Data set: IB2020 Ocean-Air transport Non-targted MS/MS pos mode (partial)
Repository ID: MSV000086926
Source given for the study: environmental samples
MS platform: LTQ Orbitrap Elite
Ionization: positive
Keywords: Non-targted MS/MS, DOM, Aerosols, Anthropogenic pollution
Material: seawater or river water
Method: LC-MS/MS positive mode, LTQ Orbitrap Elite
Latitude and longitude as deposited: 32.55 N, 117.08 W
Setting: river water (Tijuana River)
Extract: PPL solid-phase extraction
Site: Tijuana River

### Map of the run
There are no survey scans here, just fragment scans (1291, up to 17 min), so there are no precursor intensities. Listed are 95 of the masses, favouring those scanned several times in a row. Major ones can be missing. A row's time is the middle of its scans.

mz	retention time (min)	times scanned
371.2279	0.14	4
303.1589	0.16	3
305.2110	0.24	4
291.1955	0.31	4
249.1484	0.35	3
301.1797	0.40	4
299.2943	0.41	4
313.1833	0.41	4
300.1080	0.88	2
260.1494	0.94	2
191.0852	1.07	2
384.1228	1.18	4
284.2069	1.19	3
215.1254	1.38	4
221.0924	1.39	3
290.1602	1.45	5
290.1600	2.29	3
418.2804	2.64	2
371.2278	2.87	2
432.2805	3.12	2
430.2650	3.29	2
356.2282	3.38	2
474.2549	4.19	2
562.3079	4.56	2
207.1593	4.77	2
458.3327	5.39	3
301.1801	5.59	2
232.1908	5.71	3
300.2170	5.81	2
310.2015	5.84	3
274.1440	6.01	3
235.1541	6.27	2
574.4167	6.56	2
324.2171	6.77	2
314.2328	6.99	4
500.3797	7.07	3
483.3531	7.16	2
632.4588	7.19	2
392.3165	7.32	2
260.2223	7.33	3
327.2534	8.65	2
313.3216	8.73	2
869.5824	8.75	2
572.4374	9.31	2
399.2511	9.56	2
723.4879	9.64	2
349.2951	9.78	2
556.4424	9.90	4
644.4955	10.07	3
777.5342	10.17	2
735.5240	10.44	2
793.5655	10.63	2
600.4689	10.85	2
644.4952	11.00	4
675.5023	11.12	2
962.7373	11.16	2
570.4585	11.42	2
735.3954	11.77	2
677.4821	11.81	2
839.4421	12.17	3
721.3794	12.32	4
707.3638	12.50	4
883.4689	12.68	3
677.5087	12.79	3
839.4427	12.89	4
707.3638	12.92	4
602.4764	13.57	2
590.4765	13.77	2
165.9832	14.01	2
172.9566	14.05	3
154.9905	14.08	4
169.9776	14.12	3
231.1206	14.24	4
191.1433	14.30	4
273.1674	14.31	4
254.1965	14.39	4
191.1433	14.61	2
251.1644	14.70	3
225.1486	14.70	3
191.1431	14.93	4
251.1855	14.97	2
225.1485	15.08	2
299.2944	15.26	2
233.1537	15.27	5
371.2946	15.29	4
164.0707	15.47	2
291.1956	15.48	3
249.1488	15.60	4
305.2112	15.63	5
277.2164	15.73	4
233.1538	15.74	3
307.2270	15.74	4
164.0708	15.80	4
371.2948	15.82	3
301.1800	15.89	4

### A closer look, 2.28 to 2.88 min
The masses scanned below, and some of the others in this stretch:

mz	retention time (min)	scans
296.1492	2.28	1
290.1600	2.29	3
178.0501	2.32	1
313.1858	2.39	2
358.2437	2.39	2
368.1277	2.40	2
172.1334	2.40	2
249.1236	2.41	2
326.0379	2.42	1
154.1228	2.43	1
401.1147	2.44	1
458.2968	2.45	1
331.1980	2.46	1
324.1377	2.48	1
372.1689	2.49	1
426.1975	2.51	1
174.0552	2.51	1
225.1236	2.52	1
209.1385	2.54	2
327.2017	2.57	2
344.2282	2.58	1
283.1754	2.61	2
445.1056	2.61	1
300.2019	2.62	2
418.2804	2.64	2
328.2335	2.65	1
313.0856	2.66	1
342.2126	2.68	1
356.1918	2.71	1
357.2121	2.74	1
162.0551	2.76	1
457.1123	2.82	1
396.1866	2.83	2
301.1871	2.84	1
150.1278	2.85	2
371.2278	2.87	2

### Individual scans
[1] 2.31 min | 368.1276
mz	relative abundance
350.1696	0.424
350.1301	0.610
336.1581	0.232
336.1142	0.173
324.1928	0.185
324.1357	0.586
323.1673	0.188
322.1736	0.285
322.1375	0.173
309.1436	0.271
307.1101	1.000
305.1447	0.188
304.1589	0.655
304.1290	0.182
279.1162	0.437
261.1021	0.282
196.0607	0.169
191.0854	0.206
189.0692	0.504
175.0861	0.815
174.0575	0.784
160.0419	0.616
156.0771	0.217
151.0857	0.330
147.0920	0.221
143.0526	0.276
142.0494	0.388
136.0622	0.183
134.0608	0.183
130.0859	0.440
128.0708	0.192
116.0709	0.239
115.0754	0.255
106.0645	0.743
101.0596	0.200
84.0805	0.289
[M+H]+ of C16H21N3O5S; a weak lead is CC1(C)SC(C(NC(=O)C(N)c2ccccc2)C(=O)O)NC1C(=O)O or something close to it.
Possible structures for C16H21N3O5S [M+H]+ (probability): CC1(C)SC(C(NC(=O)C(N)c2ccccc2)C(=O)O)NC1C(=O)O, p=38%; CC(C)(S)C(N=CC(NC(=O)C(N)c1ccccc1)C(=O)O)C(=O)O (in silico), p=3%; not listed, p=59%
Annotated peaks: m/z 84.0805 C5H10N+; m/z 101.0596 C5H9O2+; m/z 106.0645 C7H8N+; m/z 115.0754 C6H11O2+; m/z 116.0709 C5H10NO2+; m/z 128.0708 C6H10NO2+; m/z 130.0859 C6H12NO2+; m/z 136.0622 C7H8N2O+•; m/z 142.0494 C6H8NO3+; m/z 143.0526 C7H11OS+; m/z 147.0920 C9H11N2+; m/z 151.0857 C8H11N2O+; m/z 156.0771 C6H10N3O2+; m/z 160.0419 C6H10NO2S+; m/z 174.0575 C7H12NO2S+; m/z 175.0861 C10H11N2O+; m/z 191.0854 C15H11+; m/z 196.0607 C9H10NO4+; m/z 279.1162 C14H19N2O2S+; m/z 304.1290 C15H18N3O4+; m/z 307.1101 C15H19N2O3S+; m/z 309.1436 C15H21N2O5+; m/z 324.1357 C15H22N3O3S+

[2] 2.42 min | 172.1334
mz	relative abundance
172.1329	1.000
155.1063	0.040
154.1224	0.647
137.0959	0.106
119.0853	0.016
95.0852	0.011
C9H17NO2, seen as [M+H]+. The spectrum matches gabapentin, NCC1(CC(=O)O)CCCCC1 (MSI level 2).
Annotated peaks: m/z 95.0852 C7H11+; m/z 119.0853 C9H11+; m/z 137.0959 C9H13O+; m/z 154.1224 C9H16NO+; m/z 155.1063 C9H15O2+; m/z 172.1329 precursor

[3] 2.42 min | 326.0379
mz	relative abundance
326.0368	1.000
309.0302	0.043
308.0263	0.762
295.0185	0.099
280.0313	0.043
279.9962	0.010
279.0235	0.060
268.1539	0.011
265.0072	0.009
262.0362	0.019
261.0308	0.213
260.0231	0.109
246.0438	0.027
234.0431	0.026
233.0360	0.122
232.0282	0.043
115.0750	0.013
Likely Urothion, CSc1c(C(O)CO)sc2nc3nc(N)[nH]c(=O)c3nc12 (C11H11N5O3S2, [M+H]+). Likely class: Pteridines and derivatives.
Possible structures for C11H11N5O3S2 [M+H]+ (probability): Urothion, CSc1c(C(O)CO)sc2nc3nc(N)[nH]c(=O)c3nc12, p=77%; not listed, p=23%
Annotated peaks: m/z 232.0282 C9H6N5OS+; m/z 233.0360 C9H7N5OS+•; m/z 260.0231 C10H6N5O2S+; m/z 261.0308 C10H7N5O2S+•; m/z 280.0313 C10H10N5OS2+; m/z 295.0185 C10H9N5O2S2+•; m/z 308.0263 C11H10N5O2S2+; m/z 326.0368 precursor

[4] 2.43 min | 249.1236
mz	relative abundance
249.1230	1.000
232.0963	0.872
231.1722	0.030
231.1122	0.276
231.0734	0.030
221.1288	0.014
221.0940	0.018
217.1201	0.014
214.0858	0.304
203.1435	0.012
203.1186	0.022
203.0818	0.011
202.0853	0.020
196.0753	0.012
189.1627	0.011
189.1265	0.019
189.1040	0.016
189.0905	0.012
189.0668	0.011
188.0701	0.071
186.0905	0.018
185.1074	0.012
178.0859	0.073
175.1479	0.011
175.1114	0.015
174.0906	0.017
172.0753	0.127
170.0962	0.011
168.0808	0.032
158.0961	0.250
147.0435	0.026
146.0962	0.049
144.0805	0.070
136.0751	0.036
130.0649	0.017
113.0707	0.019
Likely formula C13H16N2O3 ([M+H]+, ion C13H17N2O3+).
Possible structures for C13H16N2O3 [M+H]+ (probability): 2-amino-3-[2-(2-hydroxyethyl)-1H-indol-3-yl]propanoic acid, NC(Cc1c(CCO)[nH]c2ccccc12)C(=O)O, p=19%; NC(CC12OCCC1Nc1ccccc12)C(=O)O, p=3%; NC(CC12CCOC1Nc1ccccc12)C(=O)O, p=3%; not listed, p=75%
Annotated peaks: m/z 136.0751 C8H10NO+; m/z 144.0805 C10H10N+; m/z 146.0962 C10H12N+; m/z 158.0961 C11H12N+; m/z 172.0753 C11H10NO+; m/z 178.0859 C10H12NO2+; m/z 188.0701 C11H10NO2+; m/z 214.0858 C13H12NO2+; m/z 231.1122 C13H15N2O2+; m/z 232.0963 C13H14NO3+; m/z 249.1230 precursor

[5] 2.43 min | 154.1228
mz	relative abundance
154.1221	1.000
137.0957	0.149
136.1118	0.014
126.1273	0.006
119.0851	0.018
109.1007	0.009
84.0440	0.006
Elutes with scan 2, and the two masses fit one molecule, C9H17NO2, as [M+H]+ there and [M+H-H2O]+ here. The ion is then C9H16NO+.
Annotated peaks: m/z 84.0440 C4H6NO+; m/z 109.1007 C8H13+; m/z 119.0851 C9H11+; m/z 126.1273 C8H16N+; m/z 136.1118 C9H14N+; m/z 137.0957 C9H13O+; m/z 154.1221 precursor

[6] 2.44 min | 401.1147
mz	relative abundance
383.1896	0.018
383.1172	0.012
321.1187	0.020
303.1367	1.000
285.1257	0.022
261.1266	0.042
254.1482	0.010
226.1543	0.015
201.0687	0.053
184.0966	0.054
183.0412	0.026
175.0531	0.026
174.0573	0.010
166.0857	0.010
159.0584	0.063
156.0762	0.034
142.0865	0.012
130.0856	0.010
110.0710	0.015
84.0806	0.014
Tentatively S-acetylphosphopantotheine, CC(=O)SCCNC(=O)CCNC(=O)C(O)C(C)(C)COP(=O)(O)O (C13H25N2O8PS, [M+H]+). Likely class: Carboxylic acids and derivatives.
Possible structures for C13H25N2O8PS [M+H]+ (probability): S-acetylphosphopantotheine, CC(=O)SCCNC(=O)CCNC(=O)C(O)C(C)(C)COP(=O)(O)O, p=66%; not listed, p=34%
Annotated peaks: m/z 159.0584 C6H11N2OS+; m/z 184.0966 C9H14NO3+; m/z 201.0687 C8H13N2O2S+; m/z 261.1266 C11H21N2O3S+; m/z 303.1367 C13H23N2O4S+

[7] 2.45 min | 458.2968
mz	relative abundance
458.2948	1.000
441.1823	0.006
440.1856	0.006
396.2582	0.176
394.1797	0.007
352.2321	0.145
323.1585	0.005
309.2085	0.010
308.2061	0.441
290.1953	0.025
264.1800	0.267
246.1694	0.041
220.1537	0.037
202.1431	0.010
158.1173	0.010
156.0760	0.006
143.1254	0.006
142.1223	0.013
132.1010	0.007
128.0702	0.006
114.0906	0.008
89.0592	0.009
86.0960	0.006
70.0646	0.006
Likely formula C20H43NO10 ([M+H]+, ion C20H44NO10+).
Possible structures for C20H43NO10 [M+H]+ (probability): OCCOCCOCCOCCN(CCOCCOCCO)CCOCCOCCO (in silico), p=15%; OCCOCCOCCOCCN(CCOCCO)CCOCCOCCOCCO (in silico), p=3%; not listed, p=82%
Annotated peaks: m/z 220.1537 C10H22NO4+; m/z 246.1694 C12H24NO4+; m/z 264.1800 C12H26NO5+; m/z 308.2061 C14H30NO6+; m/z 352.2321 C16H34NO7+; m/z 396.2582 C18H38NO8+; m/z 458.2948 precursor

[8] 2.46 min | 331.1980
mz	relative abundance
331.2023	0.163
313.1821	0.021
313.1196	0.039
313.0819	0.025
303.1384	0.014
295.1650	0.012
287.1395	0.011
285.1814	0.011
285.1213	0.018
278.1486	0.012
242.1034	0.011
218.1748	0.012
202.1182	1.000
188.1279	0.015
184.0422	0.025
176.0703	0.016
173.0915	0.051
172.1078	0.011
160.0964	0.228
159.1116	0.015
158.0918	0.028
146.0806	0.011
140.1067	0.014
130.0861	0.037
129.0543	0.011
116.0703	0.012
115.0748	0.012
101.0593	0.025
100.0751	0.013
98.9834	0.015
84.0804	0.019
Small ions: 173.0915 C7H13N2O3+, 160.0964 C7H14NO3+. Candidate ion formulas, none certain: C14H27N4O5+, score 0.41.

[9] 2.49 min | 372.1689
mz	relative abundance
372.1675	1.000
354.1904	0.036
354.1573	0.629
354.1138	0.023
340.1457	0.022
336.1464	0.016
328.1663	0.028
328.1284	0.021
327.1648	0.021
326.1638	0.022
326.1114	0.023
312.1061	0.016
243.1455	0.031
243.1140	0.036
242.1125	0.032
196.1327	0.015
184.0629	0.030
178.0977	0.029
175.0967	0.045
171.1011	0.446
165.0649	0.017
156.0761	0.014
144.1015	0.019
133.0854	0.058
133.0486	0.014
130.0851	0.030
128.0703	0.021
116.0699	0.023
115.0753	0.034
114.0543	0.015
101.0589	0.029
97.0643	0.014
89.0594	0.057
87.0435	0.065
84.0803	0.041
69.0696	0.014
Neutral losses: H2O to 354.1573. Small ions: 171.1011 C9H15O3+, 133.0854 C6H13O3+, 115.0753 C6H11O2+, 89.0594 C4H9O2+, 87.0435 C4H7O2+, 84.0803 C5H10N+. Candidate ion formulas, none certain: C17H27ClN3O4+, score 0.35; C21H23N3NaO2+, score 0.17.

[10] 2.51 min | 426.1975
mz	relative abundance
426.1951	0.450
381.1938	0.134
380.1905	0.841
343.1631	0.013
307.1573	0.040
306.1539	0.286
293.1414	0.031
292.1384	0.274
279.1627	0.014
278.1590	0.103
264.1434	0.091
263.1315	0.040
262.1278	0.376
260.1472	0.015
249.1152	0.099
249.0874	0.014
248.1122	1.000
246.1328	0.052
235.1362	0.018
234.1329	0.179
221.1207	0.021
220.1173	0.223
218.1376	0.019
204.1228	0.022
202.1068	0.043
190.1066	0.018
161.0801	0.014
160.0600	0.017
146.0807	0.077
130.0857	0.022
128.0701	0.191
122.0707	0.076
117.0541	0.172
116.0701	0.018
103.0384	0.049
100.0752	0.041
Ion formula C17H32NO11+; adduct and structure open.
Annotated peaks: m/z 100.0752 C5H10NO+; m/z 103.0384 C4H7O3+; m/z 117.0541 C5H9O3+; m/z 128.0701 C6H10NO2+; m/z 146.0807 C6H12NO3+; m/z 202.1068 C9H16NO4+; m/z 220.1173 C9H18NO5+; m/z 234.1329 C10H20NO5+; m/z 246.1328 C11H20NO5+; m/z 248.1122 C10H18NO6+; m/z 262.1278 C11H20NO6+; m/z 264.1434 C11H22NO6+; m/z 278.1590 C12H24NO6+; m/z 292.1384 C12H22NO7+; m/z 306.1539 C13H24NO7+; m/z 380.1905 C16H30NO9+; m/z 426.1951 precursor

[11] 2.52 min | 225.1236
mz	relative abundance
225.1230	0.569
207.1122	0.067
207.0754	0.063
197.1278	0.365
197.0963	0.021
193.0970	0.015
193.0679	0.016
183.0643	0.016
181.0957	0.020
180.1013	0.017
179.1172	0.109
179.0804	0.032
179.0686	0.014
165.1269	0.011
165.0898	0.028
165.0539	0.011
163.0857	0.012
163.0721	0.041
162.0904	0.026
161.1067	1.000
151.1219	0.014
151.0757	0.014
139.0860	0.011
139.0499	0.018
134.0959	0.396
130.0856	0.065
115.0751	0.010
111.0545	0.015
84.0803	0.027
Tentatively 2-amino-6-(2-formylpyrrol-1-yl)hexanoic acid, NC(CCCCn1cccc1C=O)C(=O)O (C11H16N2O3, [M+H]+). Likely class: Carboxylic acids and derivatives.
Possible structures for C11H16N2O3 [M+H]+ (probability): 2-amino-6-(2-formylpyrrol-1-yl)hexanoic acid, NC(CCCCn1cccc1C=O)C(=O)O, p=51%; not listed, p=49%
Annotated peaks: m/z 130.0856 C6H12NO2+; m/z 134.0959 C9H12N+; m/z 161.1067 C10H13N2+; m/z 179.1172 C10H15N2O+; m/z 197.1278 C10H17N2O2+; m/z 207.1122 C11H15N2O2+; m/z 225.1230 precursor

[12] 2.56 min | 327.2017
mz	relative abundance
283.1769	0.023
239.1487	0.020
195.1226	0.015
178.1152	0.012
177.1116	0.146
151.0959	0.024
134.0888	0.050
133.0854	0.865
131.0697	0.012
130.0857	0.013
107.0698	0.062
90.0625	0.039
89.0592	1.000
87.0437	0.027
Ion formula C14H31O8+; adduct and structure open. Likely class: Organooxygen compounds.
Annotated peaks: m/z 89.0592 C4H9O2+; m/z 107.0698 C4H11O3+; m/z 133.0854 C6H13O3+; m/z 177.1116 C8H17O4+

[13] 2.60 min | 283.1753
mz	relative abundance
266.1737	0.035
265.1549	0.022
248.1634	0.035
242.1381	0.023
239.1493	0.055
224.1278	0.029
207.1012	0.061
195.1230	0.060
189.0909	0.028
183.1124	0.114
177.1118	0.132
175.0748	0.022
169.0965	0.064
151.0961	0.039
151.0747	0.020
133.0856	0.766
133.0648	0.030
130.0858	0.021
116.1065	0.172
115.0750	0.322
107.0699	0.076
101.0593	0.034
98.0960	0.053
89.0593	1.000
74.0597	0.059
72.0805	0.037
Ion formula C12H27O7+; adduct and structure open. Possibly formed in the source.
Annotated peaks: m/z 89.0593 C4H9O2+; m/z 107.0699 C4H11O3+; m/z 115.0750 C6H11O2+; m/z 133.0856 C6H13O3+; m/z 177.1118 C8H17O4+; m/z 195.1230 C8H19O5+

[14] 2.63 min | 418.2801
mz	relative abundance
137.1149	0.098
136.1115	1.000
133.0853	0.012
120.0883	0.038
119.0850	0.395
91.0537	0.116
Candidate ion formulas, none certain: C21H40NO7+, score 0.78. If C21H40NO7+: fragment formulas: 119.0850 C9H11+, 91.0537 C7H7+.

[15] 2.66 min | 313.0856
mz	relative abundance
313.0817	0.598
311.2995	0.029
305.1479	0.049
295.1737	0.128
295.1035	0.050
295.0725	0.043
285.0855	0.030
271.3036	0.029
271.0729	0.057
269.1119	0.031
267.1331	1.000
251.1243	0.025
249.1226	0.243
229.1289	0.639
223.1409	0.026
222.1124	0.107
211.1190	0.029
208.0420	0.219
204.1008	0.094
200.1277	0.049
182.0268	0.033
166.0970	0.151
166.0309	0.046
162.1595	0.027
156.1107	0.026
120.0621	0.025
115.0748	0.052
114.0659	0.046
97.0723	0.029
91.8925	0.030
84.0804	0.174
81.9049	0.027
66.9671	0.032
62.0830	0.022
Ion formula C13H17N2O5S+; adduct and structure open. A better scan would help confirm this.

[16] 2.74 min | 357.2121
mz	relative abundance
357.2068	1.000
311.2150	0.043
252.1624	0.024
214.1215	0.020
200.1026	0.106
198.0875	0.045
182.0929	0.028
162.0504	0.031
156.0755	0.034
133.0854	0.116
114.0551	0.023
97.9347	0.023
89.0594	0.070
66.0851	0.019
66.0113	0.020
Small ions: 133.0854 C6H13O3+, 89.0594 C4H9O2+. Often a marker: 133.0854 (polyethylene glycol unit), 89.0594 (polyethylene glycol unit); isomers are possible.

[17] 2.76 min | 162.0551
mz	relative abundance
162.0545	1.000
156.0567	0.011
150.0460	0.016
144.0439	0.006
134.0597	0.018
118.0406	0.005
Likely formula C9H7NO2 ([M+H]+, ion C9H8NO2+).
Possible structures for C9H7NO2 [M+H]+ (probability): 7-Methylisatin, Cc1cccc2c1NC(=O)C2=O, p=28%; 2H-1,2-benzoxazine-8-carbaldehyde, O=Cc1cccc2c1ONC=C2, p=3%; Jineol, Oc1cnc2c(O)cccc2c1, p=3%; not listed, p=66%
Annotated peaks: m/z 118.0406 C8H6O+•; m/z 134.0597 C8H8NO+; m/z 144.0439 C9H6NO+; m/z 162.0545 precursor

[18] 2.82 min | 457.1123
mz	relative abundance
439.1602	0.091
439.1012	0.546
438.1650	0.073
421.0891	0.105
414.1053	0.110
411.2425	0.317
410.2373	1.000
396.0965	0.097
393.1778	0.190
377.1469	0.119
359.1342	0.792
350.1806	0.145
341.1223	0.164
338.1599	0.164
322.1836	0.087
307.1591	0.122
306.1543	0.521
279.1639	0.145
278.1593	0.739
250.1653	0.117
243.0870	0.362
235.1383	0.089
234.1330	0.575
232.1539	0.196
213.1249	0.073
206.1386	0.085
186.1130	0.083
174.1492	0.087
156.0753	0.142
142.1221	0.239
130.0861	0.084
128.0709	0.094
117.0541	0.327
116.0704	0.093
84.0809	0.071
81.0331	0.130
Ion formula C17H22N4O9P+; adduct and structure open.

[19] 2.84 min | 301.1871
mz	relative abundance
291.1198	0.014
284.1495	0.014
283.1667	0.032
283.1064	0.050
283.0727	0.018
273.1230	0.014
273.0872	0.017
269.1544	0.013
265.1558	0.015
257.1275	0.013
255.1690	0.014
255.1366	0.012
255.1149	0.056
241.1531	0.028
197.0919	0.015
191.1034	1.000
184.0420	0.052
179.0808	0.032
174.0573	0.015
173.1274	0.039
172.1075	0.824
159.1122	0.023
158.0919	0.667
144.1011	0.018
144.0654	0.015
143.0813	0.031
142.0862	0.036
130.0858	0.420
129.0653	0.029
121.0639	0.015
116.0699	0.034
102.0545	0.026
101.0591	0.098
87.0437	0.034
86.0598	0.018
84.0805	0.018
Small ions: 172.1075 C7H14N3O2+, 158.0919 C6H12N3O2+, 130.0858 C6H12NO2+, 101.0591 C5H9O2+.

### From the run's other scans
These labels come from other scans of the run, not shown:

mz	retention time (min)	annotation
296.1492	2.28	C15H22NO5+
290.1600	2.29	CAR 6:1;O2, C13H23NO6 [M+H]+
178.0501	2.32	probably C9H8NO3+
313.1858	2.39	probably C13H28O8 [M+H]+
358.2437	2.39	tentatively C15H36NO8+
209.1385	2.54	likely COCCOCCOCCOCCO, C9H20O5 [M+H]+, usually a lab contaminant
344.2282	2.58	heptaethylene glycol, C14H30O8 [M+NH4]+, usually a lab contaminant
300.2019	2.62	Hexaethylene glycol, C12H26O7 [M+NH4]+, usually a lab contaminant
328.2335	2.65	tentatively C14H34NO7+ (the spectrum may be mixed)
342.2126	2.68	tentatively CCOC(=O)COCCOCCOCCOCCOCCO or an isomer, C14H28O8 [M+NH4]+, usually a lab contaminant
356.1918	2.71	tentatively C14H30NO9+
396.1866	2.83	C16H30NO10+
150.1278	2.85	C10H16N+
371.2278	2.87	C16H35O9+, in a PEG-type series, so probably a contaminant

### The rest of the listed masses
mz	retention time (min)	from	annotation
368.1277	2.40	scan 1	tentatively CC1(C)SC(C(NC(=O)C(N)c2ccccc2)C(=O)O)NC1C(=O)O or an isomer, C16H21N3O5S [M+H]+
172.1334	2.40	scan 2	putatively gabapentin, C9H17NO2 [M+H]+
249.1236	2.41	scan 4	probably C13H16N2O3 [M+H]+
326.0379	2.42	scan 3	likely Urothion, C11H11N5O3S2 [M+H]+
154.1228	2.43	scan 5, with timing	probably [M+H-H2O]+ of the molecule that gives 172.1334 (putatively gabapentin)
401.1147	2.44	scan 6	tentatively S-acetylphosphopantotheine, C13H25N2O8PS [M+H]+
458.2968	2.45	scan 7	probably C20H43NO10 [M+H]+
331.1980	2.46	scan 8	not assigned
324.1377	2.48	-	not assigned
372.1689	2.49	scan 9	not assigned
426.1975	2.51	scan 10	C17H32NO11+
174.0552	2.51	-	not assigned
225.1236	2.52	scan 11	tentatively 2-amino-6-(2-formylpyrrol-1-yl)hexanoic acid, C11H16N2O3 [M+H]+
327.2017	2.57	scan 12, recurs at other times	C14H31O8+ (perhaps background, or a peak's tail)
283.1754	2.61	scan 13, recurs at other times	C12H27O7+ (perhaps background, or a peak's tail)
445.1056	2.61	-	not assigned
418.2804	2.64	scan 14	not assigned
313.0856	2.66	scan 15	probably C13H17N2O5S+
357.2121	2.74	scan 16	not assigned
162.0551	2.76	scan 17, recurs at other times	probably C9H7NO2 [M+H]+ (perhaps background, or a peak's tail)
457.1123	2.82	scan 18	probably C17H22N4O9P+
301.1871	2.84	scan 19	not assigned

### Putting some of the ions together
- At 2.40 min, 2 masses probably come from one molecule, putatively gabapentin (C9H17NO2): 172.1334 [M+H]+ and 154.1228 [M+H-H2O]+.